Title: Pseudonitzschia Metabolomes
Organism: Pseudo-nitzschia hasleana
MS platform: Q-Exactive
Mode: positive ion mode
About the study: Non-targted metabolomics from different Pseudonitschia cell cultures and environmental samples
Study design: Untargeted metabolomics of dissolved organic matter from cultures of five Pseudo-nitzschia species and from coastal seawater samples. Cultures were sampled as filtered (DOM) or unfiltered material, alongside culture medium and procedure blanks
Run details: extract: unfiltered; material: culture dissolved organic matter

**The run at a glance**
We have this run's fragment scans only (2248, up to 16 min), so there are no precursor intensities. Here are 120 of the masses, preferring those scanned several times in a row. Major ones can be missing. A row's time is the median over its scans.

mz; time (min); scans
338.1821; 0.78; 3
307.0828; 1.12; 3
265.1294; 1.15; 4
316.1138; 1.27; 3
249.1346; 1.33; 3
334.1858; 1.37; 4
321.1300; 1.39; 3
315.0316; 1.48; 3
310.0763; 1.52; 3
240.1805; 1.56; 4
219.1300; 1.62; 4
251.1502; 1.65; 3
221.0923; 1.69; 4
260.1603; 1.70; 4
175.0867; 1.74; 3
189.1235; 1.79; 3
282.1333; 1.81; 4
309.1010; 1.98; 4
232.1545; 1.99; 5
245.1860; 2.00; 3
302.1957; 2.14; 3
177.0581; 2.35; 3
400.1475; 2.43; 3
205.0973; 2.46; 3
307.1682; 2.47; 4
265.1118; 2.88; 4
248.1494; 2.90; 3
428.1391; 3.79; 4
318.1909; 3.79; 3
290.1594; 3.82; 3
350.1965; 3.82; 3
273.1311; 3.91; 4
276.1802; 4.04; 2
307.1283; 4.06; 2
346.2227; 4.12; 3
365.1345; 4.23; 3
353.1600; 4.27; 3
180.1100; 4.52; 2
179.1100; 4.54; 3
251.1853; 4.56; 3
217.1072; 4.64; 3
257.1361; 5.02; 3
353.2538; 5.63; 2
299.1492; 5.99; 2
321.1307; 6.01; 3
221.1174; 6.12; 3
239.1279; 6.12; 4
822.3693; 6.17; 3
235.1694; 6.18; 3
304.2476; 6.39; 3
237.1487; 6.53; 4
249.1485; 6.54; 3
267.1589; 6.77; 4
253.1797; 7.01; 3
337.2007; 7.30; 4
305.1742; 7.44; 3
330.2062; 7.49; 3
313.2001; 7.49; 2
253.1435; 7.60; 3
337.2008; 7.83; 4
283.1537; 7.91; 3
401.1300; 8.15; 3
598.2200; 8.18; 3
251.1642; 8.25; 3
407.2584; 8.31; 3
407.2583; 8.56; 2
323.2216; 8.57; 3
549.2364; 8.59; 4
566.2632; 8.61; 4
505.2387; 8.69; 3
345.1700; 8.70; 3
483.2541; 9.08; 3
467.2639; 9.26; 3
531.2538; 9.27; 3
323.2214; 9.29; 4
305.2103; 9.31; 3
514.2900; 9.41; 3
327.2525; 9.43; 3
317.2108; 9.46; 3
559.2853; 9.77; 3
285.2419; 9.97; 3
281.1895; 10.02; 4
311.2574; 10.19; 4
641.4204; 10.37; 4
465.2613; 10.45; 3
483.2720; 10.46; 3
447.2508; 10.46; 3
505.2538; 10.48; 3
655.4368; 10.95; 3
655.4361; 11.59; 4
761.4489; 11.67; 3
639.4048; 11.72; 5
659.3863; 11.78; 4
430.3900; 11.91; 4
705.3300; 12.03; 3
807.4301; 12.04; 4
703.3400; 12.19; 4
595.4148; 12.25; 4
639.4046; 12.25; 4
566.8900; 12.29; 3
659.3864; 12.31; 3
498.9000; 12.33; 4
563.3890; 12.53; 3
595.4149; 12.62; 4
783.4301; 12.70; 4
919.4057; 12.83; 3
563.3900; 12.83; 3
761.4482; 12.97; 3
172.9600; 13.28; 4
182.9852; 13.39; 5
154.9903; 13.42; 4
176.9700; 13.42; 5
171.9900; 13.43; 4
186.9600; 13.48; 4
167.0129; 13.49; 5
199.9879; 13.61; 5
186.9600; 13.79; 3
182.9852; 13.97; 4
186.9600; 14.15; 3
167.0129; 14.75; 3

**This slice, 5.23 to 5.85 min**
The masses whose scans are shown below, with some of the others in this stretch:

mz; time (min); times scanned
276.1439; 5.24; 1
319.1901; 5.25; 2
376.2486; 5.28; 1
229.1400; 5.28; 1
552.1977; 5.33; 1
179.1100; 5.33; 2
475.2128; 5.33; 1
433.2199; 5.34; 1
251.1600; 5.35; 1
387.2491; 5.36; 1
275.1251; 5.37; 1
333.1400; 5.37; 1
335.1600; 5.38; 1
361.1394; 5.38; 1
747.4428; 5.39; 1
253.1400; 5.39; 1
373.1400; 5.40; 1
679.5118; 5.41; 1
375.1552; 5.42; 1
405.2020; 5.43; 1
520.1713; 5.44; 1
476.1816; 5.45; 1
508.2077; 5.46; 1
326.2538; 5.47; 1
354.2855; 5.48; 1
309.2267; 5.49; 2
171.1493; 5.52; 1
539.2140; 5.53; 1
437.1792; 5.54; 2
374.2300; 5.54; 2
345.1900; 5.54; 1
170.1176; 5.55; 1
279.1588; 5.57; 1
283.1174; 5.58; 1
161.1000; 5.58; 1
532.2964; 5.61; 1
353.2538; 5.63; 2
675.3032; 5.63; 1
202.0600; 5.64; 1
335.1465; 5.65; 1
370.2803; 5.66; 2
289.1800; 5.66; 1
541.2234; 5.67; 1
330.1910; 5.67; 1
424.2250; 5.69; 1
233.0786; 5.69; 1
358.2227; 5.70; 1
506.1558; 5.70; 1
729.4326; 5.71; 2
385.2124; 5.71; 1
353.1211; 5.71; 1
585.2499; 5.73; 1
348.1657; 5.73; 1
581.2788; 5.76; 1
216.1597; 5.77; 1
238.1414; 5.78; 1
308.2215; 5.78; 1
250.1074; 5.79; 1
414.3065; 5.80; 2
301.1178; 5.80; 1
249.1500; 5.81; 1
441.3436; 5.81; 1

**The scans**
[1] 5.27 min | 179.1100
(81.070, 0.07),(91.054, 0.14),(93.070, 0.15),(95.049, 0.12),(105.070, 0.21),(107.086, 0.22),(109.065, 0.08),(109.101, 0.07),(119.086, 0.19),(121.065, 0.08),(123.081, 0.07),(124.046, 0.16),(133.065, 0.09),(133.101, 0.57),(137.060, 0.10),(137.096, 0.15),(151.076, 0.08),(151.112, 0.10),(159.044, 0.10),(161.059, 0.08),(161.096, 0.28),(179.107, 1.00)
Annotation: No annotation.

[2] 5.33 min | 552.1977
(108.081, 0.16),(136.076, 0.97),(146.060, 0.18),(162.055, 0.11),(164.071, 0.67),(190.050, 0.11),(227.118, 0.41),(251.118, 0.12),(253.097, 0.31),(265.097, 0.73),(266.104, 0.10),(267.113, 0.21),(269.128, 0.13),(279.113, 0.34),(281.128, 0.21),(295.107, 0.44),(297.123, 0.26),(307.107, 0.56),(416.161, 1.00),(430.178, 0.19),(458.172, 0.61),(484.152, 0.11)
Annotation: Candidate ion formulas, none certain: C28H30N3O9+ 0.27. By mass alone: 136.076 C8H10NO+, 108.081 C7H10N+.

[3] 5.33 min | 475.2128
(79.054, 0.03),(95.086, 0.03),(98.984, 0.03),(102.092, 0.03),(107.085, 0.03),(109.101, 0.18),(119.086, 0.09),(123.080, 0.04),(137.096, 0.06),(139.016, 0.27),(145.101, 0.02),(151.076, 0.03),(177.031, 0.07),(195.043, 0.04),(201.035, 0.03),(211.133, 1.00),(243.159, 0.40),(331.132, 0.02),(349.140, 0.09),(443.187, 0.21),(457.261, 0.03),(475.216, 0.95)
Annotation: Losses from the precursor: CH4O to 443.187. By mass alone: 137.096 C9H13O+, 119.086 C9H11+, 109.101 C8H13+.

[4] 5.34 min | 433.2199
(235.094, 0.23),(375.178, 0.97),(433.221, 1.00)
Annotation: The ion is C22H34NaO7+.
Assigned peaks: m/z 235.094 C11H16NaO4+ | m/z 375.178 C19H28NaO6+ (C3H6O lost) | m/z 433.221 precursor

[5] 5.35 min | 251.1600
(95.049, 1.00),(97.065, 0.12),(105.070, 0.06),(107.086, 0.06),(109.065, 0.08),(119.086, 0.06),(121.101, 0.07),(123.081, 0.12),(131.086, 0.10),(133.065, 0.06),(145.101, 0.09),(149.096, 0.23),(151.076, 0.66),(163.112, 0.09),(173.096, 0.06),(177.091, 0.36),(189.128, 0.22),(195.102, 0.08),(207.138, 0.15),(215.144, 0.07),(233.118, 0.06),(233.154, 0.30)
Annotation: By mass alone: 97.065 C6H9O+.

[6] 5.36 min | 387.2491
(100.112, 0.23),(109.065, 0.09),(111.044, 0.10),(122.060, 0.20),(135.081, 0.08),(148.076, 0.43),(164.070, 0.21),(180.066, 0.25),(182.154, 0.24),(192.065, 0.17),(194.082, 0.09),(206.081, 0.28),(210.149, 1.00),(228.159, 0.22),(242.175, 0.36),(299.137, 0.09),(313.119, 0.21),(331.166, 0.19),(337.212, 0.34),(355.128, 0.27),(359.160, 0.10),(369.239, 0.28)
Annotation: Likely formula C19H34N2O6 ([M+H]+, ion C19H35N2O6+). This scan alone may not settle the call.
Assigned peaks: m/z 100.112 C6H14N+ | m/z 109.065 C7H9O+ | m/z 111.044 C6H7O2+ | m/z 122.060 C7H8NO+ | m/z 135.081 C9H11O+ | m/z 148.076 C9H10NO+ | m/z 164.070 C9H10NO2+ | m/z 180.066 C9H10NO3+ | m/z 182.154 C11H20NO+ | m/z 192.065 C10H10NO3+ | m/z 194.082 C10H12NO3+ | m/z 206.081 C11H12NO3+ | m/z 210.149 C12H20NO2+ | m/z 228.159 C12H22NO3+ | m/z 242.175 C13H24NO3+ | m/z 337.212 C18H29N2O4+ | m/z 369.239 C19H33N2O5+ (H2O lost)

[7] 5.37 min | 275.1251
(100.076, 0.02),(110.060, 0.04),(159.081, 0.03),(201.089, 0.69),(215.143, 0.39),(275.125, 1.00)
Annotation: Likely formula C14H20O4 ([M+Na]+, ion C14H20NaO4+). Another ion of the same compound would help confirm this.
Assigned peaks: m/z 159.081 C11H11O+ | m/z 201.089 C11H14NaO2+ (C3H6O2 lost) | m/z 275.125 precursor

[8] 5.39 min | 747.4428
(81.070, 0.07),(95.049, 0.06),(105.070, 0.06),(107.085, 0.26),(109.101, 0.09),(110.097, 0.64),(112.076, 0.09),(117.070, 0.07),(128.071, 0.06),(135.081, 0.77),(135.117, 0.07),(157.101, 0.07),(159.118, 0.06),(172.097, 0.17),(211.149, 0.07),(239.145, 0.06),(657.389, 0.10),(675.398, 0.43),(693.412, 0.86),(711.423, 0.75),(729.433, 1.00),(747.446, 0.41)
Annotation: Likely formula C40H62N2O11 ([M+H]+, ion C40H63N2O11+).
Assigned peaks: m/z 81.070 C6H9+ | m/z 95.049 C6H7O+ | m/z 105.070 C8H9+ | m/z 107.085 C8H11+ | m/z 109.101 C8H13+ | m/z 110.097 C7H12N+ | m/z 112.076 C6H10NO+ | m/z 117.070 C9H9+ | m/z 128.071 C6H10NO2+ | m/z 135.081 C9H11O+ | m/z 135.117 C10H15+ | m/z 157.101 C12H13+ | m/z 159.118 C12H15+ | m/z 172.097 C8H14NO3+ | m/z 211.149 C16H19+ | m/z 657.389 C40H53N2O6+ | m/z 675.398 C37H57NO10+• | m/z 693.412 C40H57N2O8+ (3 H2O lost) | m/z 711.423 C40H59N2O9+ (2 H2O lost) | m/z 729.433 C40H61N2O10+ (H2O lost) | m/z 747.446 precursor

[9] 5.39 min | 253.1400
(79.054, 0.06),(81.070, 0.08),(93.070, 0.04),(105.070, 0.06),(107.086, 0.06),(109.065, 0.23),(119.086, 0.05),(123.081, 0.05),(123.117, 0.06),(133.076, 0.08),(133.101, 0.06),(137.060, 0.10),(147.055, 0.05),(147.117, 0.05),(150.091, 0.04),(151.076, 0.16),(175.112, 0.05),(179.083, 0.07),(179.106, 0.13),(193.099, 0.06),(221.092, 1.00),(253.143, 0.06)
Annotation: By mass alone: 123.117 C9H15+, 81.070 C6H9+.

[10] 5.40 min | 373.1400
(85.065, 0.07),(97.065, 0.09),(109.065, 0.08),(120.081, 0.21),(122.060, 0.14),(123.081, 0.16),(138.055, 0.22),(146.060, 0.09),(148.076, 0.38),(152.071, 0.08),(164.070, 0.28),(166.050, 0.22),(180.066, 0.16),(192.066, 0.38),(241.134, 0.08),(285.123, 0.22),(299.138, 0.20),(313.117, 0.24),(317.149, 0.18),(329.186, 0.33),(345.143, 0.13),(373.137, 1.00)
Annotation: By mass alone: 152.071 C8H10NO2+, 138.055 C7H8NO2+, 123.081 C8H11O+, 122.060 C7H8NO+, 120.081 C8H10N+, 109.065 C7H9O+, 97.065 C6H9O+, 85.065 C5H9O+.

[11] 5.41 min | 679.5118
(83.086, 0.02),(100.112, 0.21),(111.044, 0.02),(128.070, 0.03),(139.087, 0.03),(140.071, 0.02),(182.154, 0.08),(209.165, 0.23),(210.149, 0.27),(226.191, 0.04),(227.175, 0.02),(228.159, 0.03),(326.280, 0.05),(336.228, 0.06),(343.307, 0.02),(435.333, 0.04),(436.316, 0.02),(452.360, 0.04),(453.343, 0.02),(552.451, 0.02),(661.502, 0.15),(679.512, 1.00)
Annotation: [M+H]+ of C36H66N6O6; a weak lead is O=C1CCCCC(=O)NCCCCCCNC(=O)CCCCC(=O)NCCCCCCNC(=O)CCCCC(=O)NCCCCCCN1 or something close to it. Likely class: Lactams.
Assigned peaks: m/z 83.086 C6H11+ | m/z 100.112 C6H14N+ | m/z 111.044 C6H7O2+ | m/z 128.070 C6H10NO2+ | m/z 139.087 C7H11N2O+ | m/z 140.071 C7H10NO2+ | m/z 182.154 C11H20NO+ | m/z 209.165 C12H21N2O+ | m/z 210.149 C12H20NO2+ | m/z 226.191 C12H24N3O+ | m/z 227.175 C12H23N2O2+ | m/z 228.159 C12H22NO3+ | m/z 326.280 C18H36N3O2+ | m/z 336.228 C18H30N3O3+ | m/z 343.307 C18H39N4O2+ | m/z 435.333 C24H43N4O3+ | m/z 436.316 C24H42N3O4+ | m/z 452.360 C24H46N5O3+ | m/z 453.343 C24H45N4O4+ | m/z 661.502 C36H65N6O5+ (H2O lost) | m/z 679.512 precursor
Candidates for C36H66N6O6 [M+H]+, with the chance of each: O=C1CCCCC(=O)NCCCCCCNC(=O)CCCCC(=O)NCCCCCCNC(=O)CCCCC(=O)NCCCCCCN1, p=0.35 | none of these, p=0.65

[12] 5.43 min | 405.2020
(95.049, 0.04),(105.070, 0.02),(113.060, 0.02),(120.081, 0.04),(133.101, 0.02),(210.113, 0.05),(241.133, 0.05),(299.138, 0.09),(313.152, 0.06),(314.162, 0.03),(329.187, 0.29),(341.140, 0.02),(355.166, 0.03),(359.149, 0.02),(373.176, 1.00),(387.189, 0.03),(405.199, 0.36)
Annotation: Likely formula C21H28N2O6 ([M+H]+, ion C21H29N2O6+).
Assigned peaks: m/z 95.049 C6H7O+ | m/z 210.113 C11H16NO3+ | m/z 241.133 C15H17N2O+ | m/z 329.187 C19H25N2O3+ (C2H4O3 lost) | m/z 373.176 C20H25N2O5+ (CH4O lost) | m/z 405.199 precursor

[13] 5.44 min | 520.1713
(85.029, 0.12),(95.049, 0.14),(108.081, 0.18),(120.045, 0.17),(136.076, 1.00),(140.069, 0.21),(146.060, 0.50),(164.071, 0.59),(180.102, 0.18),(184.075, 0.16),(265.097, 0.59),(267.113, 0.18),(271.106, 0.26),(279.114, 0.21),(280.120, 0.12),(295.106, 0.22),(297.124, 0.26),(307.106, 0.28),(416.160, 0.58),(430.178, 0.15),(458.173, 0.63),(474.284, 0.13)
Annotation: By mass alone: 136.076 C8H10NO+, 108.081 C7H10N+, 95.049 C6H7O+.

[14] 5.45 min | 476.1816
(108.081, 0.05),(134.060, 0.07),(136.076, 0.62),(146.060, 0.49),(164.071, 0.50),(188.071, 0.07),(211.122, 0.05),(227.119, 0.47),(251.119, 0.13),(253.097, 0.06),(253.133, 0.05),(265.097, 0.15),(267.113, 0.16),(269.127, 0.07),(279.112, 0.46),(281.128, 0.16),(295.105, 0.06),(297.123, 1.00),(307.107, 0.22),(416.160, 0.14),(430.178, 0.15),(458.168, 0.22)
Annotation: The ion is C26H26N3O6+.
Assigned peaks: m/z 108.081 C7H10N+ | m/z 134.060 C8H8NO+ | m/z 136.076 C8H10NO+ | m/z 146.060 C9H8NO+ | m/z 164.071 C9H10NO2+ | m/z 188.071 C11H10NO2+ | m/z 227.119 C14H15N2O+ | m/z 251.119 C16H15N2O+ | m/z 253.097 C15H13N2O2+ | m/z 253.133 C16H17N2O+ | m/z 265.097 C16H13N2O2+ | m/z 267.113 C16H15N2O2+ | m/z 281.128 C17H17N2O2+ | m/z 297.123 C17H17N2O3+ | m/z 307.107 C18H15N2O3+ | m/z 416.160 C24H22N3O4+ (C2H4O2 lost) | m/z 430.178 C25H24N3O4+ (CH2O2 lost)

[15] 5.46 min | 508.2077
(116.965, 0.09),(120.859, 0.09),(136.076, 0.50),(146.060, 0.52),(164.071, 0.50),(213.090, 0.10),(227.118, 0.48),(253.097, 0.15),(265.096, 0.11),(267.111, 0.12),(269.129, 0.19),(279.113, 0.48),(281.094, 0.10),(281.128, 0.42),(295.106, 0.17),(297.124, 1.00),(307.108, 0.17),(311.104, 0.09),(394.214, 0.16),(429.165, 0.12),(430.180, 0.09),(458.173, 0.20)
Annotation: Likely formula C27H29N3O7 ([M+H]+, ion C27H30N3O7+).
Assigned peaks: m/z 136.076 C8H10NO+ | m/z 146.060 C9H8NO+ | m/z 164.071 C9H10NO2+ | m/z 227.118 C14H15N2O+ | m/z 253.097 C15H13N2O2+ | m/z 267.111 C13H17NO5+• | m/z 269.129 C16H17N2O2+ | m/z 279.113 C17H15N2O2+ | m/z 281.094 C19H11N3+• | m/z 281.128 C17H17N2O2+ | m/z 295.106 C14H17NO6+• | m/z 297.124 C17H17N2O3+ | m/z 307.108 C18H15N2O3+ | m/z 311.104 C17H15N2O4+ | m/z 394.214 C25H30O4+• | m/z 429.165 C22H25N2O7+ (C5H5N lost)

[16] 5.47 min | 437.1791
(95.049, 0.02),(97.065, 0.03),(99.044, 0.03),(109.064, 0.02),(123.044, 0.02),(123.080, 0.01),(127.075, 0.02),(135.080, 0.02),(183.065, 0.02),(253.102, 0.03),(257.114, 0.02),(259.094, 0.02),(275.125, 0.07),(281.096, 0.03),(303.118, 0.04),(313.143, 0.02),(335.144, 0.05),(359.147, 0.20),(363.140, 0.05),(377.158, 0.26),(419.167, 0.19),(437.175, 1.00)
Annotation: Losses from the precursor: C2H4O2 to 377.158, C6H10O5 to 275.125. By mass alone: 109.064 C7H9O+, 97.065 C6H9O+.

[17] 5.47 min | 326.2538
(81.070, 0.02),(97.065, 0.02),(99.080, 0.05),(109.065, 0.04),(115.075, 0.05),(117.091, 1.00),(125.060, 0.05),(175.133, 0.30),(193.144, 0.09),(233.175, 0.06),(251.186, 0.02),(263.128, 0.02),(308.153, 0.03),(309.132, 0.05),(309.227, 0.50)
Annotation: [M+NH4]+ of C15H32O6; a weak lead is PPG (5), CC(O)COC(C)COC(C)COC(C)COC(C)CO or something close to it. Likely class: Organooxygen compounds.
Assigned peaks: m/z 99.080 C6H11O+ | m/z 109.065 C7H9O+ | m/z 115.075 C6H11O2+ | m/z 117.091 C6H13O2+ | m/z 125.060 C7H9O2+ | m/z 175.133 C9H19O3+ | m/z 193.144 C9H21O4+ | m/z 233.175 C12H25O4+ | m/z 309.227 C15H33O6+ (NH3 lost)
Candidates for C15H32O6 [M+NH4]+, with the chance of each: PPG (5), CC(O)COC(C)COC(C)COC(C)COC(C)CO, p=0.33 | OCCCOCCCOCCCOCCCOCCCO, p=0.22 | CC(O)COCC(C)OCC(C)OCC(C)OCC(C)O (in silico), p=0.06 | CC(O)COC(C)COCC(C)OCC(C)OCC(C)O, p=0.04 | CC(O)COCC(C)OC(C)COCC(C)OC(C)CO, p=0.03 | none of these, p=0.32

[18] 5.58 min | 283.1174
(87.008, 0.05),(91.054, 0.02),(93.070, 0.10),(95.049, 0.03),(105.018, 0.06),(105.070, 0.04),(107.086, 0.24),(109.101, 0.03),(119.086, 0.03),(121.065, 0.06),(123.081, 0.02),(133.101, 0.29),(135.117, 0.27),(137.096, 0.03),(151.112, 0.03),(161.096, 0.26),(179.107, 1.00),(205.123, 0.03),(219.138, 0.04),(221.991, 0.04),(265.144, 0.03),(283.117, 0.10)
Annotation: Likely formula C14H18O6 ([M+H]+, ion C14H19O6+).
Assigned peaks: m/z 87.008 C3H3O3+ | m/z 93.070 C7H9+ | m/z 105.018 C3H5O4+ | m/z 105.070 C8H9+ | m/z 107.086 C8H11+ | m/z 121.065 C8H9O+ | m/z 133.101 C10H13+ | m/z 135.117 C10H15+ | m/z 161.096 C11H13O+ | m/z 179.107 C11H15O2+ | m/z 283.117 precursor

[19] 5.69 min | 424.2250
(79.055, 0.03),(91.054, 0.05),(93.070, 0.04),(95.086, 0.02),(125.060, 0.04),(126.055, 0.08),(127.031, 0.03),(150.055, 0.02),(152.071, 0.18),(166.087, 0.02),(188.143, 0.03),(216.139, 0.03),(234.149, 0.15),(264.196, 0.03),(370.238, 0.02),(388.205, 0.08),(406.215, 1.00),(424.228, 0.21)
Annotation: Likely formula C23H34ClNO4 ([M+H]+, ion C23H35ClNO4+).
Assigned peaks: m/z 91.054 C7H7+ | m/z 125.060 C7H9O2+ | m/z 126.055 C6H8NO2+ | m/z 152.071 C8H10NO2+ | m/z 234.149 C14H20NO2+ | m/z 388.205 C23H31ClNO2+ (2 H2O lost) | m/z 406.215 C23H33ClNO3+ (H2O lost) | m/z 424.228 precursor

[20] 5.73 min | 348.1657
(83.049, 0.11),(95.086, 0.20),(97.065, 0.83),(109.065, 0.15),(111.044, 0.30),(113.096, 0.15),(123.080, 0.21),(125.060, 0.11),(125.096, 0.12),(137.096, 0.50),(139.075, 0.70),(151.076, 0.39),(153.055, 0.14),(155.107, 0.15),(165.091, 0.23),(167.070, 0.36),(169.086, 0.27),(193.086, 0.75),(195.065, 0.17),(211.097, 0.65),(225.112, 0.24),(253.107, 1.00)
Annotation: Likely formula C15H22O8 ([M+NH4]+, ion C15H26NO8+).
Assigned peaks: m/z 83.049 C5H7O+ | m/z 95.086 C7H11+ | m/z 97.065 C6H9O+ | m/z 109.065 C7H9O+ | m/z 111.044 C6H7O2+ | m/z 113.096 C7H13O+ | m/z 123.080 C8H11O+ | m/z 125.060 C7H9O2+ | m/z 125.096 C8H13O+ | m/z 137.096 C9H13O+ | m/z 139.075 C8H11O2+ | m/z 151.076 C9H11O2+ | m/z 153.055 C8H9O3+ | m/z 155.107 C9H15O2+ | m/z 165.091 C10H13O2+ | m/z 167.070 C9H11O3+ | m/z 169.086 C9H13O3+ | m/z 211.097 C11H15O4+ | m/z 225.112 C12H17O4+ | m/z 253.107 C13H17O5+

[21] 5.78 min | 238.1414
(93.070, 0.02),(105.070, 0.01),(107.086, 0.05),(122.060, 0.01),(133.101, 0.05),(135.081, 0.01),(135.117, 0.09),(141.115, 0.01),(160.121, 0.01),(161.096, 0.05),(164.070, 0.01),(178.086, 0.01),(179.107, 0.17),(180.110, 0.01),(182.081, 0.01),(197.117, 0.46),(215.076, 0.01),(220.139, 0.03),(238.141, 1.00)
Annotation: Likely formula C11H21NO3 ([M+Na]+, ion C11H21NNaO3+). Another ion of the same compound would help confirm this.
Assigned peaks: m/z 93.070 C7H9+ | m/z 107.086 C8H11+ | m/z 133.101 C10H13+ | m/z 135.117 C10H15+ | m/z 161.096 C11H13O+ | m/z 179.107 C11H15O2+ | m/z 197.117 C11H17O3+

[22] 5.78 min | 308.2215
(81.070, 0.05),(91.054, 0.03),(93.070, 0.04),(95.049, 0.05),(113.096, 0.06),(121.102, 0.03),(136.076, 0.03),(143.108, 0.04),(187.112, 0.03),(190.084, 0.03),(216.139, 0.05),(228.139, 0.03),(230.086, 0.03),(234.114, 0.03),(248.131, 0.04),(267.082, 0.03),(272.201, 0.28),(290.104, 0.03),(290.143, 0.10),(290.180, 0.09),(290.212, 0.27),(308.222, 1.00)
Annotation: The ion is C18H30NO3+.
Assigned peaks: m/z 81.070 C6H9+ | m/z 91.054 C7H7+ | m/z 93.070 C7H9+ | m/z 95.049 C6H7O+ | m/z 113.096 C7H13O+ | m/z 121.102 C9H13+ | m/z 136.076 C8H10NO+ | m/z 143.108 C8H15O2+ | m/z 228.139 C15H18NO+ | m/z 272.201 C18H26NO+ (2 H2O lost) | m/z 290.212 C18H28NO2+ (H2O lost) | m/z 308.222 precursor

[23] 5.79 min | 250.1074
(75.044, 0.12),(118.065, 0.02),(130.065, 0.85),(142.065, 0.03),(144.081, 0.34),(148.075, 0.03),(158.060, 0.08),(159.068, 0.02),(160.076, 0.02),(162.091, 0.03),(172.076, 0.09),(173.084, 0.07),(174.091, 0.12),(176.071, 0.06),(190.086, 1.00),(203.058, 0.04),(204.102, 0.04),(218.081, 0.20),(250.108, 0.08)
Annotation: Likely formula C13H15NO4 ([M+H]+, ion C13H16NO4+). Likely class: Indoles and derivatives.
Assigned peaks: m/z 75.044 C3H7O2+ | m/z 130.065 C9H8N+ | m/z 144.081 C10H10N+ | m/z 158.060 C10H8NO+ (C3H8O3 lost) | m/z 172.076 C11H10NO+ (C2H6O3 lost) | m/z 174.091 C11H12NO+ (C2H4O3 lost) | m/z 176.071 C10H10NO2+ (C3H6O2 lost) | m/z 190.086 C11H12NO2+ (C2H4O2 lost) | m/z 204.102 C12H14NO2+ (CH2O2 lost) | m/z 218.081 C12H12NO3+ (CH4O lost) | m/z 250.108 precursor

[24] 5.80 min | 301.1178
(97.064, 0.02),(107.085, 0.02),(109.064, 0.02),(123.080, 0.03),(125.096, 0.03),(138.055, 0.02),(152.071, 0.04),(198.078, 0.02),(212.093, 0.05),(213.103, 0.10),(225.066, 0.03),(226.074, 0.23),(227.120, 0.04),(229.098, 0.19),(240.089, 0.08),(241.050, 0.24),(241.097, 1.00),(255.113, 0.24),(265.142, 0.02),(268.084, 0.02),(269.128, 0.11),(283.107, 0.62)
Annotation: The ion is C16H17N2O4+.
Assigned peaks: m/z 212.093 C10H14NO4+ (C6H3N lost) | m/z 213.103 C13H13N2O+ (C3H4O3 lost) | m/z 226.074 C13H10N2O2+• | m/z 229.098 C13H13N2O2+ (C3H4O2 lost) | m/z 241.050 C14H9O4+ (C2H8N2 lost) | m/z 241.097 C14H13N2O2+ (C2H4O2 lost) | m/z 255.113 C15H15N2O2+ (CH2O2 lost) | m/z 283.107 C16H15N2O3+ (H2O lost)

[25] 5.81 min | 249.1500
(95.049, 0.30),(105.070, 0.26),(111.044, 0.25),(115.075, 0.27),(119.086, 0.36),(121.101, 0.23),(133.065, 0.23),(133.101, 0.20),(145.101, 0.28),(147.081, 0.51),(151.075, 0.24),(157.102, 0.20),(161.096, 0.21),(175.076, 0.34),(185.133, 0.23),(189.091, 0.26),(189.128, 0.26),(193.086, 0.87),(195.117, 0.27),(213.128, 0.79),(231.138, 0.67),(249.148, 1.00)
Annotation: Losses from the precursor: 2 H2O to 213.128, C2H4O2 to 189.128. By mass alone: 157.102 C12H13+, 145.101 C11H13+, 133.101 C10H13+, 121.101 C9H13+, 119.086 C9H11+, 115.075 C6H11O2+, 111.044 C6H7O2+, 105.070 C8H9+, 95.049 C6H7O+.

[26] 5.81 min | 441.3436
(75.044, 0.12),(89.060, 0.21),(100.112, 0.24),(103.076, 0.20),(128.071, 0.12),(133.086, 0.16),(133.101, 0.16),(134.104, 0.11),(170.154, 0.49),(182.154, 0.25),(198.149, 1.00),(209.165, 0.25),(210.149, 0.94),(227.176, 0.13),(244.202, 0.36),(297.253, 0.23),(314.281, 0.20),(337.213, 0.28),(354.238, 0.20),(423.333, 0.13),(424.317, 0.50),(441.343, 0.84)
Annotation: Likely formula C23H44N4O4 ([M+H]+, ion C23H45N4O4+).
Assigned peaks: m/z 75.044 C3H7O2+ | m/z 100.112 C6H14N+ | m/z 103.076 C5H11O2+ | m/z 128.071 C6H10NO2+ | m/z 133.101 C10H13+ | m/z 170.154 C10H20NO+ | m/z 182.154 C11H20NO+ | m/z 198.149 C11H20NO2+ | m/z 209.165 C12H21N2O+ | m/z 210.149 C12H20NO2+ | m/z 227.176 C12H23N2O2+ | m/z 244.202 C12H26N3O2+ | m/z 297.253 C17H33N2O2+ | m/z 314.281 C17H36N3O2+ | m/z 423.333 C23H43N4O3+ (H2O lost) | m/z 424.317 C23H42N3O4+ (NH3 lost) | m/z 441.343 precursor

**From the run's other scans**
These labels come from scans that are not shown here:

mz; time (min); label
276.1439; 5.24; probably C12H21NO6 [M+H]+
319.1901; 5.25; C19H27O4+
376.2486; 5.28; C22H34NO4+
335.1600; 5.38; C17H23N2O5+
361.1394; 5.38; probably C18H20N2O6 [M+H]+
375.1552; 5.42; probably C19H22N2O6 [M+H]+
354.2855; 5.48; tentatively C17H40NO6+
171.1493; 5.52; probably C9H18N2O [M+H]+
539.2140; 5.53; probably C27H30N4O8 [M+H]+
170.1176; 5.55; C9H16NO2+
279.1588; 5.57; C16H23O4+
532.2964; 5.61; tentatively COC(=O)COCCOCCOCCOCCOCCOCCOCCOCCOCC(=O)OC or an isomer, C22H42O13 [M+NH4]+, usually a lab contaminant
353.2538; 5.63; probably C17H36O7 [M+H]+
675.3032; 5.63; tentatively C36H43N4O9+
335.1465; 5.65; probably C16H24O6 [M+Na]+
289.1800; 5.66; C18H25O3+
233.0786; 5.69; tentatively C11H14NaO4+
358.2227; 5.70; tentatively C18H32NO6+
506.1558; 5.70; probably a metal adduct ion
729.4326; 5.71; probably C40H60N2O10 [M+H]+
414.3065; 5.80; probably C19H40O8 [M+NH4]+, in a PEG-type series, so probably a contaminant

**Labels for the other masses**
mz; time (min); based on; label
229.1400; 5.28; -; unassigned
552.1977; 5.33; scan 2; unassigned
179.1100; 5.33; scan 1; unassigned
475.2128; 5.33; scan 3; unassigned
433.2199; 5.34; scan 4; C22H34NaO7+
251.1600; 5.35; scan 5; unassigned
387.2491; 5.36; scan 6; probably C19H34N2O6 [M+H]+
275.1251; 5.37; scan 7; probably C14H20O4 [M+Na]+
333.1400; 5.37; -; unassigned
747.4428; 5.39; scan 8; probably C40H62N2O11 [M+H]+
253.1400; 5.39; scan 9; unassigned
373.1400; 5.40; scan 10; unassigned
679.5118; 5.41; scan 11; tentatively O=C1CCCCC(=O)NCCCCCCNC(=O)CCCCC(=O)NCCCCCCNC(=O)CCCCC(=O)NCCCCCCN1 or an isomer, C36H66N6O6 [M+H]+, usually a lab contaminant
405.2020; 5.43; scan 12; probably C21H28N2O6 [M+H]+
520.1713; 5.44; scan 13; unassigned
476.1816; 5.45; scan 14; C26H26N3O6+
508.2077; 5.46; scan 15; probably C27H29N3O7 [M+H]+
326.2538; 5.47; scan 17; tentatively PPG (5) or an isomer, C15H32O6 [M+NH4]+, usually a lab contaminant
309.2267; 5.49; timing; probably [M+H]+ of the molecule that gives 326.2538 (tentatively PPG (5) or an isomer), usually a lab contaminant
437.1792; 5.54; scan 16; unassigned
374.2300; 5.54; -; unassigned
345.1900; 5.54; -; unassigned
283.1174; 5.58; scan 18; probably C14H18O6 [M+H]+
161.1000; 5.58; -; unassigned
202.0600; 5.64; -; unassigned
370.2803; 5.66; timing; probably [M+NH4]+ of the molecule that gives 353.2538 (C17H36O7)
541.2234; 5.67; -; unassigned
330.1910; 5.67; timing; probably [M+NH4]+ of the molecule that gives 335.1465 (C16H24O6)
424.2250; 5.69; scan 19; probably C23H34ClNO4 [M+H]+
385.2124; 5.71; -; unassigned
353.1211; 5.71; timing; probably [M+Na]+ of the molecule that gives 348.1657 (C15H22O8)
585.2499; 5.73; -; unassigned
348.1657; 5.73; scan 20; probably C15H22O8 [M+NH4]+
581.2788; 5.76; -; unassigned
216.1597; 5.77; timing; probably [M+H]+ of the molecule that gives 238.1414 (C11H21NO3)
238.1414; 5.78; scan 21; probably C11H21NO3 [M+Na]+
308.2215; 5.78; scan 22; C18H30NO3+
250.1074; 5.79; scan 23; probably C13H15NO4 [M+H]+
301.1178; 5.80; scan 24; C16H17N2O4+
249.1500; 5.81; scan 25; unassigned
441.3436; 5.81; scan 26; probably C23H44N4O4 [M+H]+

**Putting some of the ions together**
- At 5.47 min, 2 masses probably come from one molecule, tentatively PPG (5) or an isomer (C15H32O6), usually a lab contaminant: 326.2538 [M+NH4]+ and 309.2267 [M+H]+.
- At 5.63 min, 2 masses probably come from one molecule, C17H36O7: 353.2538 [M+H]+ and 370.2803 [M+NH4]+.
- At 5.65 min, 2 masses probably come from one molecule, C16H24O6: 335.1465 [M+Na]+ and 330.1910 [M+NH4]+.
- At 5.73 min, 2 masses probably come from one molecule, C15H22O8: 348.1657 [M+NH4]+ and 353.1211 [M+Na]+.
- At 5.78 min, 2 masses probably come from one molecule, C11H21NO3: 238.1414 [M+Na]+ and 216.1597 [M+H]+.